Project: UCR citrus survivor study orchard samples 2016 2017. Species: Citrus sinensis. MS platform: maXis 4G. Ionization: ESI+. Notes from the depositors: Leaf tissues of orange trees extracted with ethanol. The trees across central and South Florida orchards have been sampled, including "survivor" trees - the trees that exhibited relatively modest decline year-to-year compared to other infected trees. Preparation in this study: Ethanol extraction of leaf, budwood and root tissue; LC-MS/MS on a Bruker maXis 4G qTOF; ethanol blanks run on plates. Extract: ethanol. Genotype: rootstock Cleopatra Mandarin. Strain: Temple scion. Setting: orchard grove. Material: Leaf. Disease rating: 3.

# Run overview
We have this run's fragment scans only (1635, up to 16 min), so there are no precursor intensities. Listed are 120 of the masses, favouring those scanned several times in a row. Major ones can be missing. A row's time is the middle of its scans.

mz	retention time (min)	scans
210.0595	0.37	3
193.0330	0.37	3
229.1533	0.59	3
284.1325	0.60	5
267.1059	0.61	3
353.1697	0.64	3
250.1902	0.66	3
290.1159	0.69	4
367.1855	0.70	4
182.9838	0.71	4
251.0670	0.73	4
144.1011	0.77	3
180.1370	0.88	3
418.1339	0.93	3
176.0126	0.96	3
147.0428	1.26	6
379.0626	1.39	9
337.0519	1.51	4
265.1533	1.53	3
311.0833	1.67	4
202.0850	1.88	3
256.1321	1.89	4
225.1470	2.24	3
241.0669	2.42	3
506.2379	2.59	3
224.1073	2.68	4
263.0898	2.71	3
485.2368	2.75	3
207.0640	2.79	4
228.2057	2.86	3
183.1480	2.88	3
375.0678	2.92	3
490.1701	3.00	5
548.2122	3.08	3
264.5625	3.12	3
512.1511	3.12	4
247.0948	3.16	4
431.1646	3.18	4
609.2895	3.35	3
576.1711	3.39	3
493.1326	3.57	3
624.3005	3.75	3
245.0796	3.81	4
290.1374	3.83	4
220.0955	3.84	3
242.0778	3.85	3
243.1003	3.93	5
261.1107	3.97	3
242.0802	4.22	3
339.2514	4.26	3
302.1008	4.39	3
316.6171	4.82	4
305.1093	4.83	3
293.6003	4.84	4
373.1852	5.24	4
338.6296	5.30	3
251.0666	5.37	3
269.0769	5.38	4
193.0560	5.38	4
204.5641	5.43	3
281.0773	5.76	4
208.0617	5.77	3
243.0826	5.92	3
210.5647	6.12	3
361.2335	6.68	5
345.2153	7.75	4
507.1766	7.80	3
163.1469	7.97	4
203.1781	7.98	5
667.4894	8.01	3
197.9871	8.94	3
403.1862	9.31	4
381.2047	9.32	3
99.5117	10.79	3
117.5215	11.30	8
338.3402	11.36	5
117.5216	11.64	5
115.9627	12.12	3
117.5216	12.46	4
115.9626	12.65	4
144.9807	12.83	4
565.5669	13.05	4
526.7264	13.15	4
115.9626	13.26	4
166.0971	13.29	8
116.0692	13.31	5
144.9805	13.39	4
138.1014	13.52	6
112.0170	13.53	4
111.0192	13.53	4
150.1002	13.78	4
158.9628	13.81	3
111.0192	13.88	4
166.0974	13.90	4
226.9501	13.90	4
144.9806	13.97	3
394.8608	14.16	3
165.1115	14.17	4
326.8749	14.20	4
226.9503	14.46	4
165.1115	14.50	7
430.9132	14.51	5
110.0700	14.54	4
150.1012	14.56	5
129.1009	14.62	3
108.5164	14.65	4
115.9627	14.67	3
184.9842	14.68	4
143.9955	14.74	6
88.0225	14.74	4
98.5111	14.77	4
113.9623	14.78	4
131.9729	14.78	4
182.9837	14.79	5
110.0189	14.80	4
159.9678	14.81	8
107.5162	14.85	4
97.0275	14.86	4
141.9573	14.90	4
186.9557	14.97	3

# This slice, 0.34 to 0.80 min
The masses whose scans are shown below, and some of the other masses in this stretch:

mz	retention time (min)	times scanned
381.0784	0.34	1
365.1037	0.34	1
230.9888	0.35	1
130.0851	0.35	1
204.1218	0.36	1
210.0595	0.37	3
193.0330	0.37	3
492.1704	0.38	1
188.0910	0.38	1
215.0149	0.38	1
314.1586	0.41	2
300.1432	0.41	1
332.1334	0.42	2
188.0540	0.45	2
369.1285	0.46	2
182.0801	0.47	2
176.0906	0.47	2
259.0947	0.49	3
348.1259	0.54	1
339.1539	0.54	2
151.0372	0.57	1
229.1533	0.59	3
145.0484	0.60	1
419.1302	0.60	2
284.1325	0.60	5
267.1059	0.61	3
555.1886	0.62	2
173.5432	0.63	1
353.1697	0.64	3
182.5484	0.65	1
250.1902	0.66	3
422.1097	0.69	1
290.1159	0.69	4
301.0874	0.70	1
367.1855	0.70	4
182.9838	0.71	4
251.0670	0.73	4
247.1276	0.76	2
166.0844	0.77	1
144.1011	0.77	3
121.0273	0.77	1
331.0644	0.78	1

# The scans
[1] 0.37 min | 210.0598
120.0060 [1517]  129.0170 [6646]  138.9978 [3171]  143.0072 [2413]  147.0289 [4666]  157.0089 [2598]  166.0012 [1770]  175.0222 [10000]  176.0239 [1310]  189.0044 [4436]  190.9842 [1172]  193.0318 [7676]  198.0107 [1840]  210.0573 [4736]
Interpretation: Ion formula C6H12NO7+; adduct and structure open. A better scan would help confirm this. Confidence 0.98.
Annotated peaks: 129.0170: C5H5O4+; 147.0289: C5H7O5+ loss of CH5NO2; 175.0222: C6H7O6+ loss of H2O + NH3; 193.0318: C6H9O7+ loss of NH3; 210.0573: C6H12NO7+ (precursor)

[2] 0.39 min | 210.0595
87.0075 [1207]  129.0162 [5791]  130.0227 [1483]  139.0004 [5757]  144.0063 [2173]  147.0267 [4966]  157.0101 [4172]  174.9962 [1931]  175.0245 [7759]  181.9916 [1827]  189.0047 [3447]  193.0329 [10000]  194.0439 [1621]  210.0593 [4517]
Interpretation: Ion formula probably C6H12NO7+. Confidence 0.69.
Chance of each structure for C6H8O7 [M+NH4]+: Citric acid, O=C(O)CC(O)(CC(=O)O)C(=O)O: 11%; other: 89%
Annotated peaks: 87.0075: C3H3O3+ loss of C3H9NO4; 129.0162: C5H5O4+; 147.0267: C5H7O5+ loss of CH5NO2; 193.0329: C6H9O7+ loss of NH3; 210.0593: C6H12NO7+ (precursor)

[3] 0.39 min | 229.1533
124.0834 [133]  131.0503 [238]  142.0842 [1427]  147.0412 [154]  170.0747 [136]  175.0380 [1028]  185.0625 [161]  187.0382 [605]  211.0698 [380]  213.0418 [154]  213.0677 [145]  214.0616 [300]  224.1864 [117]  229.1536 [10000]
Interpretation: Ion formula probably C11H21N2O3+. A better scan would help confirm this.

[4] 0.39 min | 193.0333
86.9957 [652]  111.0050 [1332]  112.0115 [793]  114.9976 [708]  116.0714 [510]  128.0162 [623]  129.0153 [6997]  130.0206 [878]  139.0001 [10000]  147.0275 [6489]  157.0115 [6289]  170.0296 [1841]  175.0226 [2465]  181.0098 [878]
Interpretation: Ion formula C6H9O7+; adduct and structure open. A better scan would help confirm this.

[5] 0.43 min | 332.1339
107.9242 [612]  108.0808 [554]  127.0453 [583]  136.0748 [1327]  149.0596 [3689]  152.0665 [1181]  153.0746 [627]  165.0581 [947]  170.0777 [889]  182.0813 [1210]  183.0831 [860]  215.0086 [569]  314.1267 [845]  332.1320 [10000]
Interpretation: Ion formula probably C14H22NO8+. A better scan would help confirm this. Confidence 0.88.
Annotated peaks: 108.0808: C7H10N+; 136.0748: C8H10NO+ loss of C6H12O7; 149.0596: C9H9O2+ loss of C5H13NO6; 153.0746: C5H13O5+ loss of C9H9NO3; 182.0813: C9H12NO3+ loss of C5H10O5; 332.1320: C14H22NO8+ (precursor)

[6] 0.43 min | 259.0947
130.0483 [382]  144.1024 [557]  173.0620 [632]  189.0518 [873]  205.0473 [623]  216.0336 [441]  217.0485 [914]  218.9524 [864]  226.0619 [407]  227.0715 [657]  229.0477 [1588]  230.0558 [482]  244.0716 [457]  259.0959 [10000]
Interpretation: Ion formula C15H15O4+; adduct and structure open. A better scan would help confirm this.

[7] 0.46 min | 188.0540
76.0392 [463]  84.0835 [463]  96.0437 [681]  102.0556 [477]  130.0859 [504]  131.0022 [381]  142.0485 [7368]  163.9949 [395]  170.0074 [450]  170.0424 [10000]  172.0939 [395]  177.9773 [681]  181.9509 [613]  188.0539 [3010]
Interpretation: Ion formula C7H10NO5+; adduct and structure open. Confidence 0.98. Likely class: Carboxylic acids and derivatives. A better scan would help confirm this.
Chance of each structure for C7H9NO5 [M+H]+: Macpca, O=C(O)CC(=O)NC1(C(=O)O)CC1: 22%; other: 78%
Annotated peaks: 76.0392: C2H6NO2+ loss of C5H4O3; 96.0437: C5H6NO+ loss of C2H4O4; 102.0556: C4H8NO2+ loss of C3H2O3; 142.0485: C6H8NO3+ loss of CH2O2; 170.0424: C7H8NO4+ loss of H2O; 188.0539: C7H10NO5+ (precursor)

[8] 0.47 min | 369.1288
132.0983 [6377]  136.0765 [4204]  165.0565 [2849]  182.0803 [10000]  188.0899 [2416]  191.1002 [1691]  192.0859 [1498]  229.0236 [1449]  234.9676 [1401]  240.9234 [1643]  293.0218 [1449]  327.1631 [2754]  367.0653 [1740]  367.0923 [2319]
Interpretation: Ion formula probably C16H21N2O8+. A better scan would help confirm this.

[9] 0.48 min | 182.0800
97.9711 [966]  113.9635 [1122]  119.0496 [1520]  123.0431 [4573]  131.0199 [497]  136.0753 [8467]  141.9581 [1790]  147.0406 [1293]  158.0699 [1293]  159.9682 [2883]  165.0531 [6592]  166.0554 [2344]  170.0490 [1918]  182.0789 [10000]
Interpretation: Losses from the precursor: NH3 to 165.0531. Ranked ion formulas (unconfirmed): C9H12NO3+, score 0.79. If right, neutral C9H11NO3, [M+H]+. If C9H12NO3+: peaks explained: 165.0531 C9H9O3+, 136.0753 C8H10NO+, 123.0431 C7H7O2+, 119.0496 C8H7O+.

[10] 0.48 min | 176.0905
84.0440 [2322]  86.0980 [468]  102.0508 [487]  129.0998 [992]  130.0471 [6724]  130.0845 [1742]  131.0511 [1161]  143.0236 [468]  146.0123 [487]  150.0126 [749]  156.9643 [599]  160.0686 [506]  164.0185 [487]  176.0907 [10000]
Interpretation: Ion formula C7H14NO4+; adduct and structure open. A better scan would help confirm this.

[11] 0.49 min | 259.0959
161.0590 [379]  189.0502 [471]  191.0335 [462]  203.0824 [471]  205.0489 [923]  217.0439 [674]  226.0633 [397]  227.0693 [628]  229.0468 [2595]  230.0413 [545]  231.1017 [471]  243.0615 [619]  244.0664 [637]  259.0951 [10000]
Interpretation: Ion formula C15H15O4+; adduct and structure open.

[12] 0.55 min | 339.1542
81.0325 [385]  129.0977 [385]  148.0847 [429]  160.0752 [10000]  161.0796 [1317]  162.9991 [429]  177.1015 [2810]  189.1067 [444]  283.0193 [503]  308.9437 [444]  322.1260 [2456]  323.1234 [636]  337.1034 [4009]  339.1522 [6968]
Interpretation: C16H23N2O6+; most likely C16H22N2O6 as [M+H]+. No structure assigned. A better scan would help confirm this. Confidence 0.93.
Chance of each structure for C16H22N2O6 [M+H]+: NCCc1c[nH]c2ccc(OC3OC(CO)C(O)C(O)C3O)cc12 (in silico): 8%; NCCc1cn(C2CC(O)C(O)C(O)(CO)O2)c2ccc(O)cc12: 3%; other: 89%
Annotated peaks: 160.0752: C10H10NO+ loss of C6H13NO5; 177.1015: C10H13N2O+ loss of C6H10O5; 322.1260: C16H20NO6+ loss of NH3; 323.1234: C15H19N2O6+ loss of CH4; 339.1522: C16H23N2O6+ (precursor)

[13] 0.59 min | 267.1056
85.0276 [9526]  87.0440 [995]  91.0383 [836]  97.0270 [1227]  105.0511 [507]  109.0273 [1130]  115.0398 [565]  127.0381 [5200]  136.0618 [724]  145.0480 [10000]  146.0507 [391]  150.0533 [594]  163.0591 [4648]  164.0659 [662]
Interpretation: Ion formula probably C10H19O8+. Confidence 0.57.
Annotated peaks: 85.0276: C4H5O2+ loss of C6H14O6; 87.0440: C4H7O2+ loss of C6H12O6; 91.0383: C3H7O3+ loss of C7H12O5; 97.0270: C5H5O2+; 109.0273: C6H5O2+; 127.0381: C6H7O3+; 145.0480: C6H9O4+ loss of C4H10O4; 163.0591: C6H11O5+ loss of C4H8O3

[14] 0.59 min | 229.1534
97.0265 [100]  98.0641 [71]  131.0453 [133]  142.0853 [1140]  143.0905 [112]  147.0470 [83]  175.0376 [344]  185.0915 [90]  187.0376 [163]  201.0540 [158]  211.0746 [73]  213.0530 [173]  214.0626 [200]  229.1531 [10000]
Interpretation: Ion formula probably C11H21N2O3+. Confidence 0.86.
Annotated peaks: 97.0265: C5H5O2+ loss of C6H16N2O; 131.0453: C4H7N2O3+ loss of C7H14; 142.0853: C7H12NO2+ loss of C4H9NO; 185.0915: C8H13N2O3+ loss of C3H8; 229.1531: C11H21N2O3+ (precursor)

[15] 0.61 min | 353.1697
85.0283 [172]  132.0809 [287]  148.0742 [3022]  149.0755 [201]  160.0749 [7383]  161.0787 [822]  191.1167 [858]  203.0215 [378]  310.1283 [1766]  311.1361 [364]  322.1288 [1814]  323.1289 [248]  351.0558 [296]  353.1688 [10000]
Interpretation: Tentatively CNCCc1c[nH]c2ccc(OC3OC(CO)C(O)C(O)C3O)cc12 or a related isomer (C17H24N2O6, [M+H]+). Confidence 0.64.
Annotated peaks: 148.0742: C9H10NO+; 160.0749: C10H10NO+ loss of C7H15NO5; 191.1167: C11H15N2O+ loss of C6H10O5; 310.1283: C15H20NO6+ loss of C2H5N; 322.1288: C16H20NO6+ loss of CH5N; 353.1688: C17H25N2O6+ (precursor)

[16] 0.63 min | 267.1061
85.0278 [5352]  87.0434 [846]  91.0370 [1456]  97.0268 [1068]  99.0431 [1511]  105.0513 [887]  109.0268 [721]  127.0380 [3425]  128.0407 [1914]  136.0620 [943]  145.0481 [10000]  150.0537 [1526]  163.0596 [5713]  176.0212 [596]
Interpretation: Ion formula probably C10H19O8+. Confidence 0.57.
Annotated peaks: 85.0278: C4H5O2+ loss of C6H14O6; 87.0434: C4H7O2+ loss of C6H12O6; 91.0370: C3H7O3+ loss of C7H12O5; 97.0268: C5H5O2+; 99.0431: C5H7O2+ loss of C5H12O6; 109.0268: C6H5O2+; 127.0380: C6H7O3+; 145.0481: C6H9O4+ loss of C4H10O4; 163.0596: C6H11O5+ loss of C4H8O3

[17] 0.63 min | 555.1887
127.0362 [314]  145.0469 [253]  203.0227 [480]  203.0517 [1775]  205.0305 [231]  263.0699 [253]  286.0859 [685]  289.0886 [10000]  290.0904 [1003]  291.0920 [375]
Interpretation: Ion formula probably C20H36NaO16+. Confidence 0.78.

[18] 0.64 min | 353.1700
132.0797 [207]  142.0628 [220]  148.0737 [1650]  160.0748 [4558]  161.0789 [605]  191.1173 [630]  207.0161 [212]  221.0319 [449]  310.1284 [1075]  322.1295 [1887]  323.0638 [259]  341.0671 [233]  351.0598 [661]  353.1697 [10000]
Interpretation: Tentatively CNCCc1c[nH]c2ccc(OC3OC(CO)C(O)C(O)C3O)cc12 or a related isomer (C17H24N2O6, [M+H]+). Confidence 0.60.
Annotated peaks: 132.0797: C9H10N+; 142.0628: C10H8N+; 148.0737: C9H10NO+; 160.0748: C10H10NO+ loss of C7H15NO5; 191.1173: C11H15N2O+ loss of C6H10O5; 310.1284: C15H20NO6+ loss of C2H5N; 353.1697: C17H25N2O6+ (precursor)

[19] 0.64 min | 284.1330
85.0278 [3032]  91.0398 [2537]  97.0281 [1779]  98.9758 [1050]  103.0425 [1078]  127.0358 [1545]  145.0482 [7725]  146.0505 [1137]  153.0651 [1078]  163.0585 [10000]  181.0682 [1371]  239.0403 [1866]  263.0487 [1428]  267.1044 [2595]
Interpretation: Ion formula probably C10H22NO8+. A better scan would help confirm this. Confidence 0.67.
Annotated peaks: 85.0278: C4H5O2+; 91.0398: C3H7O3+ loss of C7H15NO5; 97.0281: C5H5O2+; 145.0482: C6H9O4+; 163.0585: C6H11O5+ loss of C4H11NO3; 181.0682: C6H13O6+ loss of C4H9NO2; 267.1044: C10H19O8+ loss of NH3

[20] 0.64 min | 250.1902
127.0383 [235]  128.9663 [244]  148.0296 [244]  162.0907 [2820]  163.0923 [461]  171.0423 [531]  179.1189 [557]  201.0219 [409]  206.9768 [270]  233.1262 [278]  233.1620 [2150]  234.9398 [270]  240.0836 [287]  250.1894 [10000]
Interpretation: Ion formula probably C14H24N3O+. Confidence 0.58.
Chance of each structure for C14H23N3O [M+H]+: N-[3-(4-aminobutylamino)propyl]benzamide, NCCCCNCCCNC(=O)c1ccccc1 (in silico): 20%; other: 80%
Annotated peaks: 162.0907: C10H12NO+ loss of C4H12N2; 233.1620: C14H21N2O+ loss of NH3; 250.1894: C14H24N3O+ (precursor)

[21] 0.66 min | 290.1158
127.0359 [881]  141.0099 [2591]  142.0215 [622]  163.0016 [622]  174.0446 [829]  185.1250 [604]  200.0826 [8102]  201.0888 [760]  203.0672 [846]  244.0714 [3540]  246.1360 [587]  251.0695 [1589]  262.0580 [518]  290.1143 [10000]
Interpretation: Losses from the precursor: C2H6O to 244.0714. Ranked ion formulas (unconfirmed): C12H21NO5P+, score 0.24.

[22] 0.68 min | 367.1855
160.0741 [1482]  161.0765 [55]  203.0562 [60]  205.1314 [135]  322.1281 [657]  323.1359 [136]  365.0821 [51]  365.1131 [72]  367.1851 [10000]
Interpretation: Tentatively CN(C)CCc1c[nH]c2ccc(OC3OC(CO)C(O)C(O)C3O)cc12 or a related isomer (C18H26N2O6, [M+H]+). Confidence 0.54.
Annotated peaks: 160.0741: C10H10NO+; 205.1314: C12H17N2O+ loss of C6H10O5; 322.1281: C16H20NO6+ loss of C2H7N; 367.1851: C18H27N2O6+ (precursor)

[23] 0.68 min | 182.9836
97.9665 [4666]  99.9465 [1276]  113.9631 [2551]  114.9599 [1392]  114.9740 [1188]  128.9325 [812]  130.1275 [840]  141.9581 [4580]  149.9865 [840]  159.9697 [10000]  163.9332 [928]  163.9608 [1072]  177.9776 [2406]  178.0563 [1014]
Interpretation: Likely inorganic or metal-containing ion. A better scan would help confirm this. Confidence 0.78.

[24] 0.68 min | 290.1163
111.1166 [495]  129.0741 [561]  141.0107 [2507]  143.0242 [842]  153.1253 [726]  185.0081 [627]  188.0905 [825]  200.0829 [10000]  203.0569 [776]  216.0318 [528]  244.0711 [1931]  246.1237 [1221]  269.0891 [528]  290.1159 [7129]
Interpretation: Losses from the precursor: CO2 to 246.1237, C2H6O to 244.0711. Ranked ion formulas (unconfirmed): C11H20N3O4S+, score 0.20.

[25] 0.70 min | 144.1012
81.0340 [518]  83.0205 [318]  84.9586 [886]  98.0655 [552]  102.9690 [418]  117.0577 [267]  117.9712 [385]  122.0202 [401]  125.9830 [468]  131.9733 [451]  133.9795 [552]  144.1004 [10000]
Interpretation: Ion formula probably C7H14NO2+. A better scan would help confirm this.

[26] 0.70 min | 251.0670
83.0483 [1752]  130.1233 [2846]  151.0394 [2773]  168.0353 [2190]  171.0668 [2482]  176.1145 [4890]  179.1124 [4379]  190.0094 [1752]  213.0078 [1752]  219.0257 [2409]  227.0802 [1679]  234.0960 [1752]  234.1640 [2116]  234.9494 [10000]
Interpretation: Ion formula C14H12NaO3+; adduct and structure open. This ion alone may not settle the call.

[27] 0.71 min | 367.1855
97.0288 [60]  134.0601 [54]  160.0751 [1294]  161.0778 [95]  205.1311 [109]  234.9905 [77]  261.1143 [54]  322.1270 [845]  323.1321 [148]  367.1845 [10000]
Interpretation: Tentatively CN(C)CCc1c[nH]c2ccc(OC3OC(CO)C(O)C(O)C3O)cc12 or a related isomer (C18H26N2O6, [M+H]+). Confidence 0.54.
Annotated peaks: 97.0288: C5H5O2+; 134.0601: C8H8NO+; 160.0751: C10H10NO+; 205.1311: C12H17N2O+ loss of C6H10O5; 322.1270: C16H20NO6+ loss of C2H7N; 367.1845: C18H27N2O6+ (precursor)

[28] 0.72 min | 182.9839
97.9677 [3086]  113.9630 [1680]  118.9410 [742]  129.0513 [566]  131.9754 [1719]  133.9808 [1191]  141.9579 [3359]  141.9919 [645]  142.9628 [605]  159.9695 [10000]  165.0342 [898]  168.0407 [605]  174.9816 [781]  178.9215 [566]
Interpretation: Likely inorganic or metal-containing ion. Confidence 0.80.

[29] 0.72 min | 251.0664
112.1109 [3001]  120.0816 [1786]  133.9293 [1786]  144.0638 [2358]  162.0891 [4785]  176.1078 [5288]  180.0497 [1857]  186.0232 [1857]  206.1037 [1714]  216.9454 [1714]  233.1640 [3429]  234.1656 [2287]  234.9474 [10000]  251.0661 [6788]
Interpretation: Fragments with one fitting formula: 112.1109 C7H14N+.

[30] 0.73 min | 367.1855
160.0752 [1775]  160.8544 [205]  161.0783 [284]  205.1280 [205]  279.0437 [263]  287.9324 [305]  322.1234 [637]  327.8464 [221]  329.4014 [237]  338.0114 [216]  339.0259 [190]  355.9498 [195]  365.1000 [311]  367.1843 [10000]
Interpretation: C18H27N2O6+; most likely C18H26N2O6 as [M+H]+. No structure assigned. A better scan would help confirm this. Confidence 0.93.
Chance of each structure for C18H26N2O6 [M+H]+: CN(C)CCc1c[nH]c2ccc(OC3OC(CO)C(O)C(O)C3O)cc12: 48%; CN(C)CCc1c[nH]c2cc(OC3OC(CO)C(O)C(O)C3O)ccc12: 17%; other: 35%
Annotated peaks: 160.0752: C10H10NO+; 322.1234: C16H20NO6+ loss of C2H7N; 367.1843: C18H27N2O6+ (precursor)

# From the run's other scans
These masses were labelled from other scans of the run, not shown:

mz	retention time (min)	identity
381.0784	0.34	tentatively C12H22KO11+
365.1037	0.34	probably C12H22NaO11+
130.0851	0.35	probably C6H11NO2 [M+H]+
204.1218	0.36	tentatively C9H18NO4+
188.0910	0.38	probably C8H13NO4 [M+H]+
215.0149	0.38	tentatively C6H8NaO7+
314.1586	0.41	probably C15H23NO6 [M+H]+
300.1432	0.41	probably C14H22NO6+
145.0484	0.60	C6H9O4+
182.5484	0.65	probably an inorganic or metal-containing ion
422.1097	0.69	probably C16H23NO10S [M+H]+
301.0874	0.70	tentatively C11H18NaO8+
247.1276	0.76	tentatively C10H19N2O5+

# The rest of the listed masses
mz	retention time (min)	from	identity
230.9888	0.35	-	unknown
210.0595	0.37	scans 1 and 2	probably C6H12NO7+
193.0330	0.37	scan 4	probably C6H9O7+
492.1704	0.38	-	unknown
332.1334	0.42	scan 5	tentatively C14H22NO8+
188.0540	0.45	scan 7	probably C7H10NO5+
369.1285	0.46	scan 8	tentatively C16H21N2O8+
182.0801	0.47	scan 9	unknown
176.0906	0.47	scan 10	probably C7H14NO4+
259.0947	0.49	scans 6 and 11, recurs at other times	probably C15H15O4+ (perhaps background, or a peak's tail)
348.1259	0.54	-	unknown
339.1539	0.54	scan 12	probably C16H22N2O6 [M+H]+
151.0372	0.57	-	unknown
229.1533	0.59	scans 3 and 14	tentatively C11H21N2O3+
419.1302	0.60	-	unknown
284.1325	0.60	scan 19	tentatively C10H22NO8+
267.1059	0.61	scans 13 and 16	tentatively C10H19O8+
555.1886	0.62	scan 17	tentatively C20H36NaO16+
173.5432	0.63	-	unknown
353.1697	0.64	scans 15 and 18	tentatively CNCCc1c[nH]c2ccc(OC3OC(CO)C(O)C(O)C3O)cc12 or an isomer, C17H24N2O6 [M+H]+
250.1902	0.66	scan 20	tentatively C14H24N3O+
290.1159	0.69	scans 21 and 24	unknown
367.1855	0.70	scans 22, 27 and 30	tentatively CN(C)CCc1c[nH]c2ccc(OC3OC(CO)C(O)C(O)C3O)cc12 or an isomer, C18H26N2O6 [M+H]+
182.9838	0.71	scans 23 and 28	probably an inorganic or metal-containing ion
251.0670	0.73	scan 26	probably C14H12NaO3+
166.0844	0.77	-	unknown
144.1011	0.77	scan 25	tentatively C7H14NO2+
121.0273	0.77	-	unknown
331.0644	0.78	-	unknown